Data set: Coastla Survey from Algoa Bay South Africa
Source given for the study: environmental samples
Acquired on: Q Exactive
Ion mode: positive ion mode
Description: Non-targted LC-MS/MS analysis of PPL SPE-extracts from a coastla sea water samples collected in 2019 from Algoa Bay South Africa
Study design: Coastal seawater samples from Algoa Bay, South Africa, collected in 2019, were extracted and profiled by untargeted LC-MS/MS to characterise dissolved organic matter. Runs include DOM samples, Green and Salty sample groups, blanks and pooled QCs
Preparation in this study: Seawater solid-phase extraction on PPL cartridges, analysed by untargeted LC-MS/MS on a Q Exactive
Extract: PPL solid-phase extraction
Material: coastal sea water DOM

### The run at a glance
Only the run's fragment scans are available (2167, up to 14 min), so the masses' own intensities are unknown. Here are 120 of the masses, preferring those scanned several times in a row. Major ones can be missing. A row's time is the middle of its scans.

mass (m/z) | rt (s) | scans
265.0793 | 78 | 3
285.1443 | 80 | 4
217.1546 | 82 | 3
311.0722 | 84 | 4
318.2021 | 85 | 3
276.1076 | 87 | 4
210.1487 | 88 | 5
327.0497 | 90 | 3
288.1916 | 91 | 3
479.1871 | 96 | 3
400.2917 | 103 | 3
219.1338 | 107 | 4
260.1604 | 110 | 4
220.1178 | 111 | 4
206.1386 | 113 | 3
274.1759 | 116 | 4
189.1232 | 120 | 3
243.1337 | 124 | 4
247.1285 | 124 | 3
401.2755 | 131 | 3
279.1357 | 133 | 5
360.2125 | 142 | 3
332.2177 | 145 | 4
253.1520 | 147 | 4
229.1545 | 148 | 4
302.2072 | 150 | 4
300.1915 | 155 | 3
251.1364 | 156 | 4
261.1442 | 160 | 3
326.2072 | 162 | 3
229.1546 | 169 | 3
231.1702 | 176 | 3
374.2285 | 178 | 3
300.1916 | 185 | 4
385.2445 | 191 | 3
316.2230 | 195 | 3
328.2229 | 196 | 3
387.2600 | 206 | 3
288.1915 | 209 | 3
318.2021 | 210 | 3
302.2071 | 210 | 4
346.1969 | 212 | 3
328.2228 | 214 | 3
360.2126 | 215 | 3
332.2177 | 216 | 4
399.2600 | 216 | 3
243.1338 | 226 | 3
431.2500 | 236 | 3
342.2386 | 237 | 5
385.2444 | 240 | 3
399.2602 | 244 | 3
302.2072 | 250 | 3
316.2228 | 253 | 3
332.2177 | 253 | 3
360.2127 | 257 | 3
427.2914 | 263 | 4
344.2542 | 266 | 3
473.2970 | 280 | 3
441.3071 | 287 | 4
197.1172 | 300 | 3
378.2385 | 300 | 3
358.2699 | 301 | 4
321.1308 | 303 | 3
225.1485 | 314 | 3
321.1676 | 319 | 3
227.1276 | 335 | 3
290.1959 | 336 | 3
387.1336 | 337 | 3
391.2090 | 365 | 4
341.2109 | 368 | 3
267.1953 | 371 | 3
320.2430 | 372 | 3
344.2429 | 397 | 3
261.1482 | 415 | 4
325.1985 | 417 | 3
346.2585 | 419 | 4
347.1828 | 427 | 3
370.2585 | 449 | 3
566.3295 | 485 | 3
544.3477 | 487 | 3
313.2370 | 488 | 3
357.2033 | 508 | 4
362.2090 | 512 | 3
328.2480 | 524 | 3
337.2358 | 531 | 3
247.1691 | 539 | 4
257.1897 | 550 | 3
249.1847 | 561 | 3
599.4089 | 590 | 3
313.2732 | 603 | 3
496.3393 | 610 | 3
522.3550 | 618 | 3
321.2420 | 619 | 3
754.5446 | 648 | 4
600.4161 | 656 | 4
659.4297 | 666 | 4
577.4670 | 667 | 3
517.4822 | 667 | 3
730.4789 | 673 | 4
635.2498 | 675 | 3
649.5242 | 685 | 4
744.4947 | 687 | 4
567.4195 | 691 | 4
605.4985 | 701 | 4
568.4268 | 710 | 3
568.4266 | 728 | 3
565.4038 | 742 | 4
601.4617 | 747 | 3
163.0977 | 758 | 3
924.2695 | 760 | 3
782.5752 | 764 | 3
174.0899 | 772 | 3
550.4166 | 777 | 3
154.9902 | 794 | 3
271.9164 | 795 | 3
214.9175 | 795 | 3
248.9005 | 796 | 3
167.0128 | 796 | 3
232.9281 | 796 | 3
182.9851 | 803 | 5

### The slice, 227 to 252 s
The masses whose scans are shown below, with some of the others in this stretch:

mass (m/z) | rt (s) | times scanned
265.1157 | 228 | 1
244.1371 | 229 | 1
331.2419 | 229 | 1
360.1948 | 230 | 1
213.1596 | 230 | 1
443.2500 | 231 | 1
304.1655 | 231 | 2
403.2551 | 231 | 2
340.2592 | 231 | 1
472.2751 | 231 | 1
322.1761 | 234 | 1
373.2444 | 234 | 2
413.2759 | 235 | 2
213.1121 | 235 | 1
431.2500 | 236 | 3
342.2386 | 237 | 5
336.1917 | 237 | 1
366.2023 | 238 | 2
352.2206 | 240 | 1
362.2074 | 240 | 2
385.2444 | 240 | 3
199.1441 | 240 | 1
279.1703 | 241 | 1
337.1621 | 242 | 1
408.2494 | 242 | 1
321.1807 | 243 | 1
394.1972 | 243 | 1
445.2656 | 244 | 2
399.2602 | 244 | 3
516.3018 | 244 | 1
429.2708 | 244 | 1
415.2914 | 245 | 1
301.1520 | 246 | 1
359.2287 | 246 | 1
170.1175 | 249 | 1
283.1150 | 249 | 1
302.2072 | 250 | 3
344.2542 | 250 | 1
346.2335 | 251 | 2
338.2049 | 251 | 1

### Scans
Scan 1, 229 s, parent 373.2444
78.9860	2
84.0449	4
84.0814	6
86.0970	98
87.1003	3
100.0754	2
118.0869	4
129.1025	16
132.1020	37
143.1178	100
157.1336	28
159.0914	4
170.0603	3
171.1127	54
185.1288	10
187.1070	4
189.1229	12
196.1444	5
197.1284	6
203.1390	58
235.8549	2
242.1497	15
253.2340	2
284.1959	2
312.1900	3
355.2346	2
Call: Ion C17H33N4O5+, likely [M+H]+ of C17H32N4O5; structure open. Confidence 0.94.
Annotated peaks:
  84.0449: C4H6NO+
  84.0814: C5H10N+
  86.0970: C5H12N+
  129.1025: C6H13N2O+
  132.1020: C6H14NO2+
  143.1178: C7H15N2O+
  157.1336: C8H17N2O+
  159.0914: C10H11N2+
  171.1127: C8H15N2O2+
  185.1288: C9H17N2O2+
  187.1070: C8H15N2O3+
  189.1229: C8H17N2O3+
  196.1444: C10H18N3O+
  197.1284: C10H17N2O2+
  203.1390: C9H19N2O3+
  242.1497: C11H20N3O3+

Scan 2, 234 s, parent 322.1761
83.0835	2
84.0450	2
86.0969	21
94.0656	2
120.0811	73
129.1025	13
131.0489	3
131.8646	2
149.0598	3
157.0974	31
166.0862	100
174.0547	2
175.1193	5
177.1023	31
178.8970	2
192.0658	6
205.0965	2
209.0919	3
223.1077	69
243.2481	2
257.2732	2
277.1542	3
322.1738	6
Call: [M+H]+ of C16H23N3O4; probably Val-Gly-Phe, CC(C)C(N)C(=O)NCC(=O)NC(Cc1ccccc1)C(=O)O or a near isomer. Confidence 0.74. Class: Polypeptides.
Annotated peaks:
  86.0969: C5H12N+
  120.0811: C8H10N+
  129.1025: C6H13N2O+
  157.0974: C7H13N2O2+
  166.0862: C9H12NO2+
  177.1023: C10H13N2O+
  192.0658: C10H10NO3+
  223.1077: C11H15N2O3+ (C5H9NO lost)
  322.1738: precursor

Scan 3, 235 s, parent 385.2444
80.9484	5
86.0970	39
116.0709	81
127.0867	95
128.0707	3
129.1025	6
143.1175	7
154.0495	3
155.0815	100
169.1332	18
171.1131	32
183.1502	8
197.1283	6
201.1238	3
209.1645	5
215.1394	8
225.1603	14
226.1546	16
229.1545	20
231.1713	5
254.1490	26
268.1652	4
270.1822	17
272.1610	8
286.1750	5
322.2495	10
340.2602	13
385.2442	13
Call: Ion C18H33N4O5+, likely [M+H]+ of C18H32N4O5; structure open. Confidence 0.71.
Annotated peaks:
  86.0970: C5H12N+
  116.0709: C5H10NO2+
  127.0867: C6H11N2O+
  129.1025: C6H13N2O+
  143.1175: C7H15N2O+
  155.0815: C7H11N2O2+
  169.1332: C9H17N2O+
  171.1131: C8H15N2O2+
  183.1502: C10H19N2O+
  197.1283: C10H17N2O2+
  209.1645: C12H21N2O+
  215.1394: C10H19N2O3+
  225.1603: C12H21N2O2+
  226.1546: C11H20N3O2+
  229.1545: C11H21N2O3+
  231.1713: C11H23N2O3+
  270.1822: C13H24N3O3+
  272.1610: C12H22N3O4+
  385.2442: precursor

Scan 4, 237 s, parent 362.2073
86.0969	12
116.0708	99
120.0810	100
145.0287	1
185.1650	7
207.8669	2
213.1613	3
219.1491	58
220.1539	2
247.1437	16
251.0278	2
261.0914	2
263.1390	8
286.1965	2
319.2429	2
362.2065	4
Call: Tentatively Phe-Val-Pro, CC(C)C(NC(=O)C(N)Cc1ccccc1)C(=O)N1CCCC1C(=O)O or a related isomer (C19H27N3O4, [M+H]+). Confidence 0.51.
Annotated peaks:
  86.0969: C5H12N+
  116.0708: C5H10NO2+
  120.0810: C8H10N+
  185.1650: C10H21N2O+
  219.1491: C13H19N2O+
  247.1437: C14H19N2O2+
  263.1390: C14H19N2O3+ (C5H9NO lost)
  362.2065: precursor
Chance of each structure for C19H27N3O4 [M+H]+:
  Phe-Val-Pro, CC(C)C(NC(=O)C(N)Cc1ccccc1)C(=O)N1CCCC1C(=O)O 9%
  Val-Phe-Pro, CC(C)C(N)C(=O)NC(Cc1ccccc1)C(=O)N1CCCC1C(=O)O 7%
  something else 84%

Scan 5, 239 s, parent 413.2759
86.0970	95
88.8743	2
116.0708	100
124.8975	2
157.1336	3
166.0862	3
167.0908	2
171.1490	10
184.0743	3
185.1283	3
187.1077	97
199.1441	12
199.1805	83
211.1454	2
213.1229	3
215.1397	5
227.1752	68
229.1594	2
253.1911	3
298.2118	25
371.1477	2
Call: Ion C20H37N4O5+, likely [M+H]+ of C20H36N4O5; structure open. Confidence 0.98.
Annotated peaks:
  86.0970: C5H12N+
  116.0708: C5H10NO2+
  171.1490: C9H19N2O+
  187.1077: C8H15N2O3+
  199.1441: C10H19N2O2+
  199.1805: C11H23N2O+
  215.1397: C10H19N2O3+
  227.1752: C12H23N2O2+
Chance of each structure for C20H36N4O5 [M+H]+:
  CC(C)CC(N)C(=O)NC(CC(C)C)C(=O)NC(C)C(=O)N1CCCC1C(=O)O 18%
  CCC(C)C(N)C(=O)NC(CC(C)C)C(=O)NC(C)C(=O)N1CCCC1C(=O)O 4%
  CCC(C)C(NC(=O)C(N)CC(C)C)C(=O)NC(C)C(=O)N1CCCC1C(=O)O (in silico) 4%
  something else 74%

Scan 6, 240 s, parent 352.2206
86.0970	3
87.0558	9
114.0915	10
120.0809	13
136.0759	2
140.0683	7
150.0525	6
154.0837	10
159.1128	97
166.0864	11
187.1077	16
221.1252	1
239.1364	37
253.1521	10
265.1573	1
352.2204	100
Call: Ion formula probably C16H31N3NaO4+. Confidence 0.66.
Annotated peaks:
  87.0558: C3H7N2O+
  114.0915: C6H12NO+
  120.0809: C8H10N+
  140.0683: C5H11NNaO2+
  150.0525: C6H9NNaO2+
  154.0837: C6H13NNaO2+
  159.1128: C7H15N2O2+
  166.0864: C9H12NO2+
  187.1077: C8H15N2O3+
  239.1364: C10H20N2NaO3+
  253.1521: C11H22N2NaO3+ (C5H9NO lost)
  352.2204: precursor

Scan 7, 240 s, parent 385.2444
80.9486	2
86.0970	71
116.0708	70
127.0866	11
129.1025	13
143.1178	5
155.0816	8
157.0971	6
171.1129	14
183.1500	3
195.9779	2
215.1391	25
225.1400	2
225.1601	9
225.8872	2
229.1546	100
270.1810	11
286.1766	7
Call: Ion C18H33N4O5+, likely [M+H]+ of C18H32N4O5; structure open. Confidence 0.94.
Annotated peaks:
  86.0970: C5H12N+
  116.0708: C5H10NO2+
  127.0866: C6H11N2O+
  129.1025: C6H13N2O+
  143.1178: C7H15N2O+
  155.0816: C7H11N2O2+
  157.0971: C7H13N2O2+
  171.1129: C8H15N2O2+
  215.1391: C10H19N2O3+
  225.1601: C12H21N2O2+
  229.1546: C11H21N2O3+
  270.1810: C13H24N3O3+
  286.1766: C13H24N3O4+ (C5H9NO lost)

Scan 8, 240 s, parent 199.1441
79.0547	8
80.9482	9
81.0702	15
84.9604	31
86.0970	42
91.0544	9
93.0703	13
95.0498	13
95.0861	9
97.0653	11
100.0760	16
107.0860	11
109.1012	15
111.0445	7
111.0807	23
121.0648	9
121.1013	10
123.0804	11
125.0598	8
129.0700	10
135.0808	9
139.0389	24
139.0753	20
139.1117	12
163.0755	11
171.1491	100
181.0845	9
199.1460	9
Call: Ion formula probably C10H19N2O2+. Confidence 0.77.
Annotated peaks:
  79.0547: C6H7+
  81.0702: C6H9+
  86.0970: C5H12N+
  91.0544: C7H7+
  93.0703: C7H9+
  95.0498: C6H7O+
  95.0861: C7H11+
  97.0653: C6H9O+
  100.0760: C5H10NO+ (C5H9NO lost)
  107.0860: C8H11+ (C2H8N2O2 lost)
  109.1012: C8H13+ (C2H6N2O2 lost)
  111.0445: C6H7O2+ (C4H12N2 lost)
  111.0807: C7H11O+ (C3H8N2O lost)
  121.0648: C8H9O+
  123.0804: C8H11O+ (C2H8N2O lost)
  125.0598: C7H9O2+ (C3H10N2 lost)
  135.0808: C9H11O+
  139.0753: C8H11O2+ (C2H8N2 lost)
  139.1117: C9H15O+ (CH4N2O lost)
  171.1491: C9H19N2O+ (CO lost)
  199.1460: precursor

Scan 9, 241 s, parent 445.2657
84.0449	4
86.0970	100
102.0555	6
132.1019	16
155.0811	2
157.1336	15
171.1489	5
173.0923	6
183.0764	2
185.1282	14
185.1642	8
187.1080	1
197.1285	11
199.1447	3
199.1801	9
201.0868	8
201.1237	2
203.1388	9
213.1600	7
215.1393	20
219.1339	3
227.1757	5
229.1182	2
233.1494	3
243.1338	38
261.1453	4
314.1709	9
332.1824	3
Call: Ion C20H37N4O7+, likely [M+H]+ of C20H36N4O7; structure open. Confidence 0.95.
Annotated peaks:
  84.0449: C4H6NO+
  86.0970: C5H12N+
  102.0555: C4H8NO2+
  132.1019: C6H14NO2+
  157.1336: C8H17N2O+
  171.1489: C9H19N2O+
  173.0923: C7H13N2O3+
  185.1282: C9H17N2O2+
  185.1642: C10H21N2O+
  197.1285: C10H17N2O2+
  199.1801: C11H23N2O+
  201.0868: C8H13N2O4+
  203.1388: C9H19N2O3+
  213.1600: C11H21N2O2+
  215.1393: C10H19N2O3+
  227.1757: C12H23N2O2+
  243.1338: C11H19N2O4+
  314.1709: C14H24N3O5+

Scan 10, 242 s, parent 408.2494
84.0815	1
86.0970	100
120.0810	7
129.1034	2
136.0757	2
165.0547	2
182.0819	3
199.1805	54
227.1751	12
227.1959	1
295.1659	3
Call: Ion C21H34N3O5+, likely [M+H]+ of C21H33N3O5; structure open. Confidence 0.98. Class: Polypeptides.
Annotated peaks:
  86.0970: C5H12N+
  120.0810: C8H10N+
  199.1805: C11H23N2O+
  227.1751: C12H23N2O2+
Chance of each structure for C21H33N3O5 [M+H]+:
  Leu-Leu-Tyr, CC(C)CC(N)C(=O)NC(CC(C)C)C(=O)NC(Cc1ccc(O)cc1)C(=O)O 16%
  Ile-Leu-Tyr, CCC(C)C(N)C(=O)NC(CC(C)C)C(=O)NC(Cc1ccc(O)cc1)C(=O)O 9%
  Leu-Ile-Tyr, CCC(C)C(NC(=O)C(N)CC(C)C)C(=O)NC(Cc1ccc(O)cc1)C(=O)O 6%
  Ile-Ile-Tyr, CCC(C)C(N)C(=O)NC(C(=O)NC(Cc1ccc(O)cc1)C(=O)O)C(C)CC 4%
  something else 65%

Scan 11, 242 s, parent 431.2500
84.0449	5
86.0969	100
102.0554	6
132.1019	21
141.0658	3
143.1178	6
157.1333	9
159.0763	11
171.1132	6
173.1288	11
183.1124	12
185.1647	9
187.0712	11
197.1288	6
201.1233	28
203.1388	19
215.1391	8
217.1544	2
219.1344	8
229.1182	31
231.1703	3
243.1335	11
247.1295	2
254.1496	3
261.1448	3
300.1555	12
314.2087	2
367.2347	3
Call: Ion C19H35N4O7+, likely [M+H]+ of C19H34N4O7; structure open. Confidence 0.92.
Annotated peaks:
  84.0449: C4H6NO+
  86.0969: C5H12N+
  102.0554: C4H8NO2+
  132.1019: C6H14NO2+
  143.1178: C7H15N2O+
  157.1333: C8H17N2O+
  159.0763: C6H11N2O3+
  171.1132: C8H15N2O2+
  173.1288: C8H17N2O2+
  183.1124: C9H15N2O2+
  185.1647: C10H21N2O+
  187.0712: C7H11N2O4+
  197.1288: C10H17N2O2+
  201.1233: C9H17N2O3+
  203.1388: C9H19N2O3+
  215.1391: C10H19N2O3+
  219.1344: C9H19N2O4+
  229.1182: C10H17N2O4+
  243.1335: C11H19N2O4+
  300.1555: C13H22N3O5+

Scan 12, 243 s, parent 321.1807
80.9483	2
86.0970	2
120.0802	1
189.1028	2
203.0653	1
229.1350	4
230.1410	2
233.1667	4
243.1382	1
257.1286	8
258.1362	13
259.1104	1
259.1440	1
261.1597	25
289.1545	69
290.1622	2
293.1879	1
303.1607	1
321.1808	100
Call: Ion formula probably C17H25N2O4+. Confidence 0.74.
Annotated peaks:
  257.1286: C15H17N2O2+
  258.1362: C15H18N2O2+•
  261.1597: C15H21N2O2+ (C2H4O2 lost)
  289.1545: C16H21N2O3+ (CH4O lost)
  321.1808: precursor

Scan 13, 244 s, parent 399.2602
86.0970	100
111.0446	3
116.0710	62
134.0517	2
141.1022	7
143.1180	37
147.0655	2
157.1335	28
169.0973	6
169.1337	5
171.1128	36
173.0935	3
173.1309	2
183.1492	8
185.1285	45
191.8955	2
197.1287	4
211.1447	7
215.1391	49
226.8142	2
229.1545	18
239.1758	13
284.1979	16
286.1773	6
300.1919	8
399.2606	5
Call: Tentatively Ile-Gly-Leu-Pro, CCC(C)C(N)C(=O)NCC(=O)NC(CC(C)C)C(=O)N1CCCC1C(=O)O or a related isomer (C19H34N4O5, [M+H]+). Confidence 0.50. Class: Polypeptides.
Annotated peaks:
  86.0970: C5H12N+
  116.0710: C5H10NO2+
  141.1022: C7H13N2O+
  143.1180: C7H15N2O+
  157.1335: C8H17N2O+
  169.0973: C8H13N2O2+
  169.1337: C9H17N2O+
  171.1128: C8H15N2O2+
  183.1492: C10H19N2O+
  185.1285: C9H17N2O2+
  211.1447: C11H19N2O2+
  215.1391: C10H19N2O3+
  229.1545: C11H21N2O3+
  239.1758: C13H23N2O2+
  284.1979: C14H26N3O3+
  286.1773: C13H24N3O4+
  300.1919: C14H26N3O4+ (C5H9NO lost)
  399.2606: precursor

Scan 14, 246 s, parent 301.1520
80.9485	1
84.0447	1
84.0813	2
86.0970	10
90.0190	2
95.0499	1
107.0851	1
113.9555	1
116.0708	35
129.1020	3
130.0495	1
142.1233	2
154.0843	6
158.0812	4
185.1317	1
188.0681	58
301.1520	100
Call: Ion C15H22N2NaO3+, likely [M+Na]+ of C15H22N2O3; structure open. Confidence 0.83.
Annotated peaks:
  84.0813: C5H10N+
  86.0970: C5H12N+
  116.0708: C5H10NO2+
  129.1020: C6H13N2O+
  154.0843: C6H13NNaO2+
  158.0812: C7H12NO3+
  188.0681: C9H11NNaO2+
  301.1520: precursor
Chance of each structure for C15H22N2O3 [M+Na]+:
  H-Leu-Phe-OH, CC(C)CC(N)C(=O)NC(Cc1ccccc1)C(=O)O 16%
  H-Ile-Phe, CCC(C)C(N)C(=O)NC(Cc1ccccc1)C(=O)O 7%
  something else 77%

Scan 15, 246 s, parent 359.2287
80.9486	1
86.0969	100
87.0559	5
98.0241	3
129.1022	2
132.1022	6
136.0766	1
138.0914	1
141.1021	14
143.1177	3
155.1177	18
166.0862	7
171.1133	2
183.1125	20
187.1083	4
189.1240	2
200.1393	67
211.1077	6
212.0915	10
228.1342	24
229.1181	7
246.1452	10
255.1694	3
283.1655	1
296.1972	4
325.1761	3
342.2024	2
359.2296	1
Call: Tentatively Asn-Leu-Ile, CCC(C)C(NC(=O)C(CC(C)C)NC(=O)C(N)CC(N)=O)C(=O)O or a related isomer (C16H30N4O5, [M+H]+). Confidence 0.52. Class: Polypeptides.
Annotated peaks:
  86.0969: C5H12N+
  87.0559: C3H7N2O+
  132.1022: C6H14NO2+
  141.1021: C7H13N2O+
  155.1177: C8H15N2O+
  166.0862: C9H12NO2+
  183.1125: C9H15N2O2+
  187.1083: C8H15N2O3+
  200.1393: C9H18N3O2+
  211.1077: C10H15N2O3+
  212.0915: C10H14NO4+
  228.1342: C10H18N3O3+
  229.1181: C10H17N2O4+
  246.1452: C10H20N3O4+
  359.2296: precursor

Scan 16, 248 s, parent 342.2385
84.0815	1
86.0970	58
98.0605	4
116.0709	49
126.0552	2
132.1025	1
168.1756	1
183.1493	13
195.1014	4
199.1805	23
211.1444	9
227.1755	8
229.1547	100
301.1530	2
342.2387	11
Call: C17H31N3O4, [M+H]+: diprotin A or an isomer (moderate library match). CCC(C)C(N)C(=O)N1CCCC1C(=O)NC(C(=O)O)C(C)CC.
Annotated peaks:
  86.0970: C5H12N+
  98.0605: C5H8NO+
  126.0552: C6H8NO2+
  132.1025: C6H14NO2+
  183.1493: C10H19N2O+
  211.1444: C11H19N2O2+
  229.1547: C11H21N2O3+
  342.2387: precursor

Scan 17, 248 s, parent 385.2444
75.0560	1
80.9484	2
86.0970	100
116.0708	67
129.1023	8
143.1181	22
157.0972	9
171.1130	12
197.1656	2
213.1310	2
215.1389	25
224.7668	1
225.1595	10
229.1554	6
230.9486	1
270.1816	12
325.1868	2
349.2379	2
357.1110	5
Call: Ion C18H33N4O5+, likely [M+H]+ of C18H32N4O5; structure open. Confidence 0.95.
Annotated peaks:
  86.0970: C5H12N+
  116.0708: C5H10NO2+
  129.1023: C6H13N2O+
  143.1181: C7H15N2O+
  157.0972: C7H13N2O2+
  171.1130: C8H15N2O2+
  215.1389: C10H19N2O3+
  225.1595: C12H21N2O2+
  229.1554: C11H21N2O3+
  270.1816: C13H24N3O3+

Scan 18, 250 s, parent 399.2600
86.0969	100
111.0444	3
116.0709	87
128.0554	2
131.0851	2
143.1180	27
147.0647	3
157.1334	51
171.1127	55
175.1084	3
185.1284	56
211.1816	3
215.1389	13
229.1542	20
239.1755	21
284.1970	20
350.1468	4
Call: Ion C19H35N4O5+, likely [M+H]+ of C19H34N4O5; structure open. Confidence 0.97.
Annotated peaks:
  86.0969: C5H12N+
  116.0709: C5H10NO2+
  143.1180: C7H15N2O+
  157.1334: C8H17N2O+
  171.1127: C8H15N2O2+
  185.1284: C9H17N2O2+
  215.1389: C10H19N2O3+
  229.1542: C11H21N2O3+
  239.1755: C13H23N2O2+
  284.1970: C14H26N3O3+

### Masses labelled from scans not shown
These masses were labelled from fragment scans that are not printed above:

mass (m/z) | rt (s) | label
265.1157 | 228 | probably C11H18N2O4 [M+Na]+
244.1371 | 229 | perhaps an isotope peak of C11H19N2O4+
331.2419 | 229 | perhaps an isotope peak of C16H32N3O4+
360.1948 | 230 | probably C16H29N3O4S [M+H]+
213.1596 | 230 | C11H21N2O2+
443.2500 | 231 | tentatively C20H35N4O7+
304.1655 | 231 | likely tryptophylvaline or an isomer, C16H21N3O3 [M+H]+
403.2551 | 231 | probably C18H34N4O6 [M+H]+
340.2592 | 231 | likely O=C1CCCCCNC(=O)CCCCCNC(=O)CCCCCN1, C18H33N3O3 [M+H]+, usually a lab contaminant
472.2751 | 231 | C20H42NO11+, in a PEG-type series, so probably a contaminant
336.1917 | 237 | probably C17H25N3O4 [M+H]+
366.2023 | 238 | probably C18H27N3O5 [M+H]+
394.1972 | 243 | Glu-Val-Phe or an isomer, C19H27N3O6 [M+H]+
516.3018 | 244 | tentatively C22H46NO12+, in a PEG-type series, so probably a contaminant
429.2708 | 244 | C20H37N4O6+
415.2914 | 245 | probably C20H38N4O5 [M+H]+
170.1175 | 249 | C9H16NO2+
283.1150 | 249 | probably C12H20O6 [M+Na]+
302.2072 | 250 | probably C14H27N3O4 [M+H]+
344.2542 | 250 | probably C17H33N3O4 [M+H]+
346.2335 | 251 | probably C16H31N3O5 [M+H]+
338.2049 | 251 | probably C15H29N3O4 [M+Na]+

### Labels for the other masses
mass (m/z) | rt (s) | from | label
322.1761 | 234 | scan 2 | likely Val-Gly-Phe or an isomer, C16H23N3O4 [M+H]+
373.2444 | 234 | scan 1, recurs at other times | probably C17H32N4O5 [M+H]+ (perhaps background, or a peak's tail)
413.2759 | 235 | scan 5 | probably C20H36N4O5 [M+H]+
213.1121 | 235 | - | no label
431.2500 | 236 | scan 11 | probably C19H34N4O7 [M+H]+
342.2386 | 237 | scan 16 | tentatively diprotin A or an isomer, C17H31N3O4 [M+H]+
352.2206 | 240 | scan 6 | tentatively C16H31N3NaO4+
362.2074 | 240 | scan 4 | tentatively Phe-Val-Pro or an isomer, C19H27N3O4 [M+H]+
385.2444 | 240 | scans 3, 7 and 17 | probably C18H32N4O5 [M+H]+
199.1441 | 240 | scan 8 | tentatively C10H19N2O2+
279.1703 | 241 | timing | probably [M+H]+ of the molecule that gives 301.1520 (C15H22N2O3)
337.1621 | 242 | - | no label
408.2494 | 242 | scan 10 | probably C21H33N3O5 [M+H]+
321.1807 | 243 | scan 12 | tentatively C17H25N2O4+
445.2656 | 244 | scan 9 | probably C20H36N4O7 [M+H]+
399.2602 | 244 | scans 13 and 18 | tentatively Ile-Gly-Leu-Pro or an isomer, C19H34N4O5 [M+H]+
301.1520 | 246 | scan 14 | probably C15H22N2O3 [M+Na]+
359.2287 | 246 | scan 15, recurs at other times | tentatively Asn-Leu-Ile or an isomer, C16H30N4O5 [M+H]+ (perhaps background, or a peak's tail)

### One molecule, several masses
- At 246 s, 2 masses probably come from one molecule, C15H22N2O3: 301.1520 [M+Na]+ and 279.1703 [M+H]+.